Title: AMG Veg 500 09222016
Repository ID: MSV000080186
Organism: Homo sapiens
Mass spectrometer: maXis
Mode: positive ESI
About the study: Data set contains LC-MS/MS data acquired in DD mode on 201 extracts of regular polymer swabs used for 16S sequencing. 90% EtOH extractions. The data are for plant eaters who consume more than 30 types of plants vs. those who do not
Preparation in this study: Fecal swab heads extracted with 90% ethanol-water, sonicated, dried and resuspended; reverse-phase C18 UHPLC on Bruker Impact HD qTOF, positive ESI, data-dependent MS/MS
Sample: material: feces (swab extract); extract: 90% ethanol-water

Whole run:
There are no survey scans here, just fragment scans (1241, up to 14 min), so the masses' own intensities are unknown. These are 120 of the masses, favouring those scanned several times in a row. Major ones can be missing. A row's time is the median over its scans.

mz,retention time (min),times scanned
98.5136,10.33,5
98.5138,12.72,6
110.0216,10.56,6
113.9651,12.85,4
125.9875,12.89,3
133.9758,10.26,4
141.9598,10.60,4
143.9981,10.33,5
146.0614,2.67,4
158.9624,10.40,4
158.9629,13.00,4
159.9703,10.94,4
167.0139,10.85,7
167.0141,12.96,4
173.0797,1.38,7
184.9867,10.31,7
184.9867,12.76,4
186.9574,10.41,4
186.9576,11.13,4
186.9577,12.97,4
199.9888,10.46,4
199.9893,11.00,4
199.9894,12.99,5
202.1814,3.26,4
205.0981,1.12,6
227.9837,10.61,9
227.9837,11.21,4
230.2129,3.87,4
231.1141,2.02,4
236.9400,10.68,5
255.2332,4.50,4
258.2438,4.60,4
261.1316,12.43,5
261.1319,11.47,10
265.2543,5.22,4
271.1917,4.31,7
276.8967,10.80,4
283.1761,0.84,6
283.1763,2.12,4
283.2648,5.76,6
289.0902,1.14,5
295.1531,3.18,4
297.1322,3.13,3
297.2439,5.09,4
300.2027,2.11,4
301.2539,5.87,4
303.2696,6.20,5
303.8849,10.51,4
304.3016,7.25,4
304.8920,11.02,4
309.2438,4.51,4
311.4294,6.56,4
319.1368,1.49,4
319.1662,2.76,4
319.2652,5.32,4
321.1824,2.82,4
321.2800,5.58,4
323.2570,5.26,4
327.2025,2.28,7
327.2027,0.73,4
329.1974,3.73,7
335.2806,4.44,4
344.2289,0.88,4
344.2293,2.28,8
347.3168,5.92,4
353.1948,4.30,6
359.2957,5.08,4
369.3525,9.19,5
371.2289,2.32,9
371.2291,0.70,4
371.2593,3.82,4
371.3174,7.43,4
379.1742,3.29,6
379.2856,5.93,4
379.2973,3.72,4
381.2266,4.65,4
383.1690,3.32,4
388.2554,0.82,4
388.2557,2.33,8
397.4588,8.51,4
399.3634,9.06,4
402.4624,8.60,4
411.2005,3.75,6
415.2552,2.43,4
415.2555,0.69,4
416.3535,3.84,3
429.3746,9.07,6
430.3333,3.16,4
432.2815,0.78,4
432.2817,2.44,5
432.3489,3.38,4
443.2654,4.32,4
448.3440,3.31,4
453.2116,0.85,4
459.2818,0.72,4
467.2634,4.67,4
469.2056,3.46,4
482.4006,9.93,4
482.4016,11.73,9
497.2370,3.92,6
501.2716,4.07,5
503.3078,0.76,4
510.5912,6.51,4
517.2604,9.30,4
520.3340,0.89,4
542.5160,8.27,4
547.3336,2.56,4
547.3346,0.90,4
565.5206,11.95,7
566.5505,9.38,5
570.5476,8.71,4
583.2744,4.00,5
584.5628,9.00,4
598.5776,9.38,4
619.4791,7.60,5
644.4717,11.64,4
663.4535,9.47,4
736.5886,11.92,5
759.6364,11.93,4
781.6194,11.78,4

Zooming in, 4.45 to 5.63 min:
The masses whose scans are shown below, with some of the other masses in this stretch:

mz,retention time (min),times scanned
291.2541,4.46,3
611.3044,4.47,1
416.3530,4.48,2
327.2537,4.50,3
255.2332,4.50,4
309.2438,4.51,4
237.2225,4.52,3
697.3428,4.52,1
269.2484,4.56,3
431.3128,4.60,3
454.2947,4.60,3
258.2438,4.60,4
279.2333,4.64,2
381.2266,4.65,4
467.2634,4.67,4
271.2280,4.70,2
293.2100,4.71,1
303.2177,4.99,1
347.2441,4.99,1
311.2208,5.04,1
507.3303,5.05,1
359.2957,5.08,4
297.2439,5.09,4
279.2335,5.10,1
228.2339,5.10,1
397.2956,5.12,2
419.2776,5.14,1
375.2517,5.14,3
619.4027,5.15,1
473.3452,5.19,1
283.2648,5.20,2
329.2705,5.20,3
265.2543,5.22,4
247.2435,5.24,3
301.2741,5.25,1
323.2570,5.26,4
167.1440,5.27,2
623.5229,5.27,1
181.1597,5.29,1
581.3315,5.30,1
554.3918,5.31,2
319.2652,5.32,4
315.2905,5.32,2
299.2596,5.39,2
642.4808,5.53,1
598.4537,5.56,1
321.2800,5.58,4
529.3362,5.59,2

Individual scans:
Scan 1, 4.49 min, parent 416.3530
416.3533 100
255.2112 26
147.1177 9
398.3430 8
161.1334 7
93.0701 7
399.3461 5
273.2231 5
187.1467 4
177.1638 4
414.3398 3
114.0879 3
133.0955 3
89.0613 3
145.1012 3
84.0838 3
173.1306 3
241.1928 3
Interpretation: [M+H]+ of C27H45NO2; best candidate, uncertain: Tomatidine, CC1CCC2(NC1)OC1CC3C4CCC5CC(O)CCC5(C)C4CCC3(C)C1C2C. Confidence 0.56. Class: Steroids and steroid derivatives.
Assigned peaks:
- 93.0701 = C7H9+
- 145.1012 = C11H13+
- 147.1177 = C11H15+
- 161.1334 = C12H17+
- 255.2112 = C19H27+
- 273.2231 = C19H29O+
- 398.3430 = C27H44NO+ (H2O lost)
- 416.3533 = C27H46NO2+ precursor
Candidates for C27H45NO2 [M+H]+, with the chance of each:
- Tomatidine, CC1CCC2(NC1)OC1CC3C4CCC5CC(O)CCC5(C)C4CCC3(C)C1C2C (0.56)
- CC(CN)CCC(=O)C(C)C1CCC2C3CC=C4CC(O)CCC4(C)C3CCC12C (0.05)
- CC1=C(CCC(C)CN)OC2CC3C4CCC5CC(O)CCC5(C)C4CCC3(C)C12 (0.04)
- none of these (0.35)

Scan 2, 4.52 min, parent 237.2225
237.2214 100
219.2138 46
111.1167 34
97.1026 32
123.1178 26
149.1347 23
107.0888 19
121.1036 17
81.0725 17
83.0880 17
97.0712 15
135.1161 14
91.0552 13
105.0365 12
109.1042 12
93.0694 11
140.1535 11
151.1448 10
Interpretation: The ion is C16H29O+.

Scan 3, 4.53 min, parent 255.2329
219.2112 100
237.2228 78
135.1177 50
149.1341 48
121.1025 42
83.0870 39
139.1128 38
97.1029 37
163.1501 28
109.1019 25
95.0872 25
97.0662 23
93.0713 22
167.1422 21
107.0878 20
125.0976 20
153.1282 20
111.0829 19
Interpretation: The ion is C16H31O2+. Confidence 1.00.
Assigned peaks:
- 83.0870 = C6H11+
- 93.0713 = C7H9+
- 97.0662 = C6H9O+
- 109.1019 = C8H13+
- 121.1025 = C9H13+
- 125.0976 = C8H13O+
- 135.1177 = C10H15+
- 139.1128 = C9H15O+
- 153.1282 = C10H17O+
- 219.2112 = C16H27+ (2 H2O lost)
- 237.2228 = C16H29O+ (H2O lost)

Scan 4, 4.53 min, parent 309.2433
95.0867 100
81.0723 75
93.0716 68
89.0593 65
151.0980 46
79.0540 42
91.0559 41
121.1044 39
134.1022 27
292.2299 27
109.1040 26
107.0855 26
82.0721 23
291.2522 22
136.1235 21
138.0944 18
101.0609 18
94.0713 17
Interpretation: The ion is C19H33O3+. Much of the strong signal is not assigned to this ion.

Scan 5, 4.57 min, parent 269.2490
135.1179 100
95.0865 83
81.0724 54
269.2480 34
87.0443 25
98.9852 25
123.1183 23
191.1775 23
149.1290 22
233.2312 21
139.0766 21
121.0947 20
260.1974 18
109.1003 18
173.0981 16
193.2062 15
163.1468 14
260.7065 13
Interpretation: Tentative composition C17H33O2+.

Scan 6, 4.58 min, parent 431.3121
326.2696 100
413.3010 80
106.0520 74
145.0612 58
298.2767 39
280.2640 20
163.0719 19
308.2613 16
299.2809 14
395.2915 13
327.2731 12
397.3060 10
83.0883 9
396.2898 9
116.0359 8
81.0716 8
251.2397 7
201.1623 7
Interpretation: Ion C22H43N2O6+, likely [M+H]+ of C22H42N2O6; structure open. Confidence 0.97. Class: Carboxylic acids and derivatives.
Assigned peaks:
- 116.0359 = C4H6NO3+
- 145.0612 = C5H9N2O3+
- 163.0719 = C5H11N2O4+
- 251.2397 = C17H31O+
- 280.2640 = C18H34NO+
- 298.2767 = C18H36NO2+
- 308.2613 = C19H34NO2+
- 326.2696 = C19H36NO3+
- 395.2915 = C22H39N2O4+ (2 H2O lost)
Candidates for C22H42N2O6 [M+H]+, with the chance of each:
- N-3-hydroxy-13-methyl-hexadecanoyl glycyl-serine, CC(C)CCCCCCCCCCCC(O)CC(=O)NCC(=O)NC(CO)C(=O)O (0.46)
- CCCCCCCCCCCCCCC(O)CC(=O)NCC(=O)NC(CO)C(=O)O (in silico) (0.04)
- none of these (0.50)

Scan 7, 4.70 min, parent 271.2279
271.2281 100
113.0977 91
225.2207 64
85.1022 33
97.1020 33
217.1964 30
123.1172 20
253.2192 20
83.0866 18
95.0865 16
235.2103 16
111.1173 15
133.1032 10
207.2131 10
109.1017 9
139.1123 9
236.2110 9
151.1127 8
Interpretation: Ion C16H31O3+, likely [M+H]+ of C16H30O3; structure open. Confidence 0.95.
Assigned peaks:
- 83.0866 = C6H11+
- 85.1022 = C6H13+
- 95.0865 = C7H11+
- 97.1020 = C7H13+
- 109.1017 = C8H13+
- 111.1173 = C8H15+
- 113.0977 = C7H13O+
- 123.1172 = C9H15+
- 139.1123 = C9H15O+
- 207.2131 = C15H27+ (CH2O2 + H2O lost)
- 217.1964 = C16H25+ (3 H2O lost)
- 253.2192 = C16H29O2+ (H2O lost)
- 271.2281 = C16H31O3+ precursor
Candidates for C16H30O3 [M+H]+, with the chance of each:
- 10-keto palmitic acid, CCCCCCC(=O)CCCCCCCCC(=O)O (0.27)
- none of these (0.73)

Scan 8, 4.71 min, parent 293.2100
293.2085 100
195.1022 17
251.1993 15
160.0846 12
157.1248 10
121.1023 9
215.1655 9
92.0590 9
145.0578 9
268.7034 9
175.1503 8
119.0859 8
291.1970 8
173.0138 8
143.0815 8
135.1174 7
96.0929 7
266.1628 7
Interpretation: Comes out with scan 7, and together they fit one molecule, C16H30O3, as [M+H]+ there and [M+Na]+ here. Without that clue: Mass differences fit C2H2O to 251.1993. Fragments with one fitting formula: 135.1174 C10H15+, 119.0859 C9H11+.

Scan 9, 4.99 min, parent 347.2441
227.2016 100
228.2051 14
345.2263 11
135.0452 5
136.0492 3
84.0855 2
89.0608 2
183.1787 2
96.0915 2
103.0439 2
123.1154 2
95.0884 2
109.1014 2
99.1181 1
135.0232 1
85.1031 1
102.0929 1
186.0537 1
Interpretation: Tentatively 2-[2-(2-dodecanoyloxyethoxy)ethoxy]acetic acid, CCCCCCCCCCCC(=O)OCCOCCOCC(=O)O or a related isomer (C18H34O6, [M+H]+). Confidence 0.66.
Assigned peaks:
- 135.0452 = C8H7O2+
- 227.2016 = C14H27O2+

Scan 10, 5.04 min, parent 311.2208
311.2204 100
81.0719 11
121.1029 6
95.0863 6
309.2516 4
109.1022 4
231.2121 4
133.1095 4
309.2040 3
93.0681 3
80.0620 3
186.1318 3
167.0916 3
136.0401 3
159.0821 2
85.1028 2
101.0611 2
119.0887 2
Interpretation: Fragments with one fitting formula: 109.1022 C8H13+, 101.0611 C5H9O2+, 95.0863 C7H11+.

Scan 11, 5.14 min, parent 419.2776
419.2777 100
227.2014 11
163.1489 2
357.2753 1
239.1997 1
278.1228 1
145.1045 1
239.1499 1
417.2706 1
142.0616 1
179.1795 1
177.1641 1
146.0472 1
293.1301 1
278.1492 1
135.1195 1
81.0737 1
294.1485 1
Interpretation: Tentative composition C23H40NaO5+. Another ion of the same compound would help confirm this. Confidence 0.79.
Assigned peaks:
- 163.1489 = C12H19+
- 177.1641 = C13H21+
- 227.2014 = C14H27O2+
- 239.1997 = C13H28NaO2+
- 419.2777 = C23H40NaO5+ precursor

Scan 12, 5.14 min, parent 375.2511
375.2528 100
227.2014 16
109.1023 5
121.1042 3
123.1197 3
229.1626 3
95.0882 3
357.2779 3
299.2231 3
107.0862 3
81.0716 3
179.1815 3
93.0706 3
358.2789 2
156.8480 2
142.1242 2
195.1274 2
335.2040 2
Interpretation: Fragments with one fitting formula: 142.1242 C8H16NO+, 109.1023 C8H13+, 107.0862 C8H11+, 93.0706 C7H9+.

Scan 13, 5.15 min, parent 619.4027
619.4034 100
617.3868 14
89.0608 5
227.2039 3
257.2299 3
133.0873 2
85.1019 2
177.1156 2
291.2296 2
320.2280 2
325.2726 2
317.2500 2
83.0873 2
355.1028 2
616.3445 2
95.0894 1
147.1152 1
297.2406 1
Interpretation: Fragments with one fitting formula: 133.0873 C6H13O3+, 89.0608 C4H9O2+, 85.1019 C6H13+. Commonly read as 133.0873 (polyethylene glycol unit), 89.0608 (polyethylene glycol unit), though other structures fit.

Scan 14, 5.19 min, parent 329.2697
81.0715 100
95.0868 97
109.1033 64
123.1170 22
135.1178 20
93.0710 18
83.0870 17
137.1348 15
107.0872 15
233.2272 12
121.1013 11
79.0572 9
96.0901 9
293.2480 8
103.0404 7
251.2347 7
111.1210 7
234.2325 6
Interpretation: Tentative composition C19H37O4+. Another ion of the same compound would help confirm this. Confidence 0.79.
Assigned peaks:
- 83.0870 = C6H11+
- 93.0710 = C7H9+
- 95.0868 = C7H11+
- 103.0404 = C4H7O3+
- 107.0872 = C8H11+
- 121.1013 = C9H13+
- 123.1170 = C9H15+
- 135.1178 = C10H15+
- 233.2272 = C17H29+
- 293.2480 = C19H33O2+ (2 H2O lost)

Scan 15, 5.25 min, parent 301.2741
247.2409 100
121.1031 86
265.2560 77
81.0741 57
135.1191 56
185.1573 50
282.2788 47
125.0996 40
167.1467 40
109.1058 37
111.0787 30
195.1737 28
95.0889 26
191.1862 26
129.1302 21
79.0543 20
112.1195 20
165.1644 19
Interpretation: Fragments with one fitting formula: 79.0543 C6H7+.

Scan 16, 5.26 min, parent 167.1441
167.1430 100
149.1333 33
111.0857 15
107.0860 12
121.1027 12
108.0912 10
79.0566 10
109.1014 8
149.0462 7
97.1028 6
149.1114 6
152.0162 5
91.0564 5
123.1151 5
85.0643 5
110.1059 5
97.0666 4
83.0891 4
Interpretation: Tentative composition C11H19O+. This scan alone may not settle the call.

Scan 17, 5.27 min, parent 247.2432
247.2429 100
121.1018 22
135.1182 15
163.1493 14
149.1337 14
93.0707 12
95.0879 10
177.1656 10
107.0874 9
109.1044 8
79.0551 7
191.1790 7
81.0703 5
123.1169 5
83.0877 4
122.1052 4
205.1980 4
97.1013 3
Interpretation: The ion is C18H31+. Confidence 1.00.
Assigned peaks:
- 79.0551 = C6H7+
- 81.0703 = C6H9+
- 93.0707 = C7H9+
- 97.1013 = C7H13+
- 121.1018 = C9H13+
- 123.1169 = C9H15+
- 135.1182 = C10H15+
- 149.1337 = C11H17+ (C7H14 lost)
- 163.1493 = C12H19+ (C6H12 lost)
- 177.1656 = C13H21+ (C5H10 lost)
- 247.2429 = C18H31+ precursor

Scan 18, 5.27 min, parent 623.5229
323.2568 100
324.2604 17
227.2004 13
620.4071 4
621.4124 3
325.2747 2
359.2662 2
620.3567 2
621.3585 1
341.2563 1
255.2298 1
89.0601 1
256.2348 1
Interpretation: Tentative composition C36H72NaO6+. Confidence 0.65.
Assigned peaks:
- 323.2568 = C18H36NaO3+

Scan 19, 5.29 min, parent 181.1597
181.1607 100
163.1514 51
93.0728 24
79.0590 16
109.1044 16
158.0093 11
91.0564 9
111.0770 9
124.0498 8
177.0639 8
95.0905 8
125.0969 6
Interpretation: Ion C12H21O+, likely [M+H]+ of C12H20O; structure open.

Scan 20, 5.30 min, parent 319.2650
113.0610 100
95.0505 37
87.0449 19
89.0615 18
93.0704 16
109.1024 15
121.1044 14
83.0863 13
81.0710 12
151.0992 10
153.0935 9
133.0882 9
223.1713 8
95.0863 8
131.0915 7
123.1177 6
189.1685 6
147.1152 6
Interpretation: The ion is C21H35O2+. Confidence 1.00.
Assigned peaks:
- 81.0710 = C6H9+
- 83.0863 = C6H11+
- 87.0449 = C4H7O2+
- 93.0704 = C7H9+
- 95.0505 = C6H7O+
- 95.0863 = C7H11+
- 109.1024 = C8H13+
- 113.0610 = C6H9O2+
- 123.1177 = C9H15+
- 223.1713 = C14H23O2+ (C7H12 lost)

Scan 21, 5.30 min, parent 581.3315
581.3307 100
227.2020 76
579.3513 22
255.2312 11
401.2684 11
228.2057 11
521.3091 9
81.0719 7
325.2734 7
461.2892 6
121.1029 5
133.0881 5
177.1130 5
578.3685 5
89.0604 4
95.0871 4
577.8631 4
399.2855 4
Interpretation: Mass differences fit C6H12O6 to 401.2684. Fragments with one fitting formula: 89.0604 C4H9O2+.

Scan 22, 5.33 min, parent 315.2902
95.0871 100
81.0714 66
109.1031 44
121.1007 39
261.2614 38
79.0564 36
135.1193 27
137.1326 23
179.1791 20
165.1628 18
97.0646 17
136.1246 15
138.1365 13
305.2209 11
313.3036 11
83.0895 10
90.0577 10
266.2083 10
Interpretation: Tentative composition C19H39O3+.

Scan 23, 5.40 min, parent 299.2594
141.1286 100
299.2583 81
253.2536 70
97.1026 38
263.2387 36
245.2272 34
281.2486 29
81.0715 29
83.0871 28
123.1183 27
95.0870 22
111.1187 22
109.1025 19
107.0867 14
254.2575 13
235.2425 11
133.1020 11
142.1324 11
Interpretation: The ion is C18H35O3+. Confidence 1.00. Class: Fatty Acyls.
Assigned peaks:
- 83.0871 = C6H11+
- 95.0870 = C7H11+
- 97.1026 = C7H13+
- 107.0867 = C8H11+
- 109.1025 = C8H13+
- 123.1183 = C9H15+
- 133.1020 = C10H13+
- 141.1286 = C9H17O+
- 235.2425 = C17H31+ (CH2O2 + H2O lost)
- 245.2272 = C18H29+ (3 H2O lost)
- 253.2536 = C17H33O+ (CH2O2 lost)
- 263.2387 = C18H31O+ (2 H2O lost)
- 281.2486 = C18H33O2+ (H2O lost)
- 299.2583 = C18H35O3+ precursor

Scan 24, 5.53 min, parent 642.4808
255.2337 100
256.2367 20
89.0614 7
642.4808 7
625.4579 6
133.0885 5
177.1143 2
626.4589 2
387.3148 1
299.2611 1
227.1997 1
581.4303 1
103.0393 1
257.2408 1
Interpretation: Likely CCCCCCCCCCCCCC(=O)OCCOCCOCCOCCOCCOCCOCCOCCOCCO or a close isomer (C32H64O11, [M+NH4]+). Confidence 0.73. Class: Fatty Acyls.
Assigned peaks:
- 255.2337 = C16H31O2+
- 625.4579 = C32H65O11+ (NH3 lost)
- 642.4808 = C32H68NO11+ precursor

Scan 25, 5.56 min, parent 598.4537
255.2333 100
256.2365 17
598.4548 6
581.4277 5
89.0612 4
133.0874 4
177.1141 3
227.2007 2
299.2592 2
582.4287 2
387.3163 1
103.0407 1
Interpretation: Likely CCCCCCCCCCCCCC(=O)OCCOCCOCCOCCOCCOCCOCCOCCO or a close isomer (C30H60O10, [M+NH4]+). Confidence 0.74. Class: Fatty Acyls.
Assigned peaks:
- 89.0612 = C4H9O2+
- 255.2333 = C16H31O2+
- 581.4277 = C30H61O10+ (NH3 lost)
- 598.4548 = C30H64NO10+ precursor

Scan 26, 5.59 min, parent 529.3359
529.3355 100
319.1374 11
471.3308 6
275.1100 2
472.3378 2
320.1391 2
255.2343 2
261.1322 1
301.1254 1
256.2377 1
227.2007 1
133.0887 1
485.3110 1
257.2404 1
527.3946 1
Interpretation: Ion C26H50NaO9+, likely [M+Na]+ of C26H50O9; structure open. Confidence 0.99.
Assigned peaks:
- 255.2343 = C16H31O2+
- 261.1322 = C10H22NaO6+
- 319.1374 = C12H24NaO8+
- 471.3308 = C24H48NaO7+ (C2H2O2 lost)
- 485.3110 = C24H46NaO8+ (C2H4O lost)
- 529.3355 = C26H50NaO9+ precursor
Candidates for C26H50O9 [M+Na]+, with the chance of each:
- CCCCCCCCCCCCCC(=O)OCCOCCOCCOCCOCCOCC(=O)O (in silico) (0.21)
- none of these (0.79)

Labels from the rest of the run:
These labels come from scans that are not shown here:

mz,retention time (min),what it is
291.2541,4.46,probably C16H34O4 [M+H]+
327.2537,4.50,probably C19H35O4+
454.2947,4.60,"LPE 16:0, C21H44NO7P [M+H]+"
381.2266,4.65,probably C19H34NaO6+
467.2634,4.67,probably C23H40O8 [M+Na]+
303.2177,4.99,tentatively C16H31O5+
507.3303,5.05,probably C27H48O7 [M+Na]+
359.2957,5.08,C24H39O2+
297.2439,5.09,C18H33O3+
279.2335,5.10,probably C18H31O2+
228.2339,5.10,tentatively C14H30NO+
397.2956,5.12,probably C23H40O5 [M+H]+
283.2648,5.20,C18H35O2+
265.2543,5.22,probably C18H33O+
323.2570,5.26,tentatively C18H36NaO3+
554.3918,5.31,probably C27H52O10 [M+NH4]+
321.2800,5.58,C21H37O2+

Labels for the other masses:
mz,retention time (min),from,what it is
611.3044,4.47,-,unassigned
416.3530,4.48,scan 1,"tentatively Tomatidine, C27H45NO2 [M+H]+"
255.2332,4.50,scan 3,C16H31O2+
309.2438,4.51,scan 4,probably C19H33O3+ (the spectrum may be mixed)
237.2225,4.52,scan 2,probably C16H29O+
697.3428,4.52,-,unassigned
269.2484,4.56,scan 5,tentatively C17H33O2+
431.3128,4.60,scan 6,probably C22H42N2O6 [M+H]+
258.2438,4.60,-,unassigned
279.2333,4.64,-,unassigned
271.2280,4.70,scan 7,probably C16H30O3 [M+H]+
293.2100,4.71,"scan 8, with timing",probably [M+Na]+ of the molecule that gives 271.2280 (C16H30O3)
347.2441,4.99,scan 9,"tentatively 2-[2-(2-dodecanoyloxyethoxy)ethoxy]acetic acid or an isomer, C18H34O6 [M+H]+, usually a lab contaminant"
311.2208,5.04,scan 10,unassigned
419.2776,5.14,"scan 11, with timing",probably [M+Na]+ of the molecule that gives 397.2956 (C23H40O5)
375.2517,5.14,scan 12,unassigned
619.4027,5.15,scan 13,unassigned
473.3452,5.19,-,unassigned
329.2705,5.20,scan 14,tentatively C19H37O4+
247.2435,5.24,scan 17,C18H31+
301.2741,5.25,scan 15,unassigned
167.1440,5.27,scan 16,tentatively C11H19O+
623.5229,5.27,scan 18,tentatively C36H72NaO6+
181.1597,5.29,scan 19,probably C12H20O [M+H]+
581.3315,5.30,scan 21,unassigned
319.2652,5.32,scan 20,C21H35O2+
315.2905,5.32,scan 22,tentatively C19H39O3+
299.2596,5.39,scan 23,C18H35O3+
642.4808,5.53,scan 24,"likely CCCCCCCCCCCCCC(=O)OCCOCCOCCOCCOCCOCCOCCOCCOCCO or an isomer, C32H64O11 [M+NH4]+, usually a lab contaminant"
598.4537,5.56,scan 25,"likely CCCCCCCCCCCCCC(=O)OCCOCCOCCOCCOCCOCCOCCOCCO or an isomer, C30H60O10 [M+NH4]+, usually a lab contaminant"
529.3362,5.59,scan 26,probably C26H50O9 [M+Na]+

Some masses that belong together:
- At 4.70 min, 2 masses probably come from one molecule, C16H30O3: 271.2280 [M+H]+ and 293.2100 [M+Na]+.
- At 5.12 min, 2 masses probably come from one molecule, C23H40O5: 397.2956 [M+H]+ and 419.2776 [M+Na]+.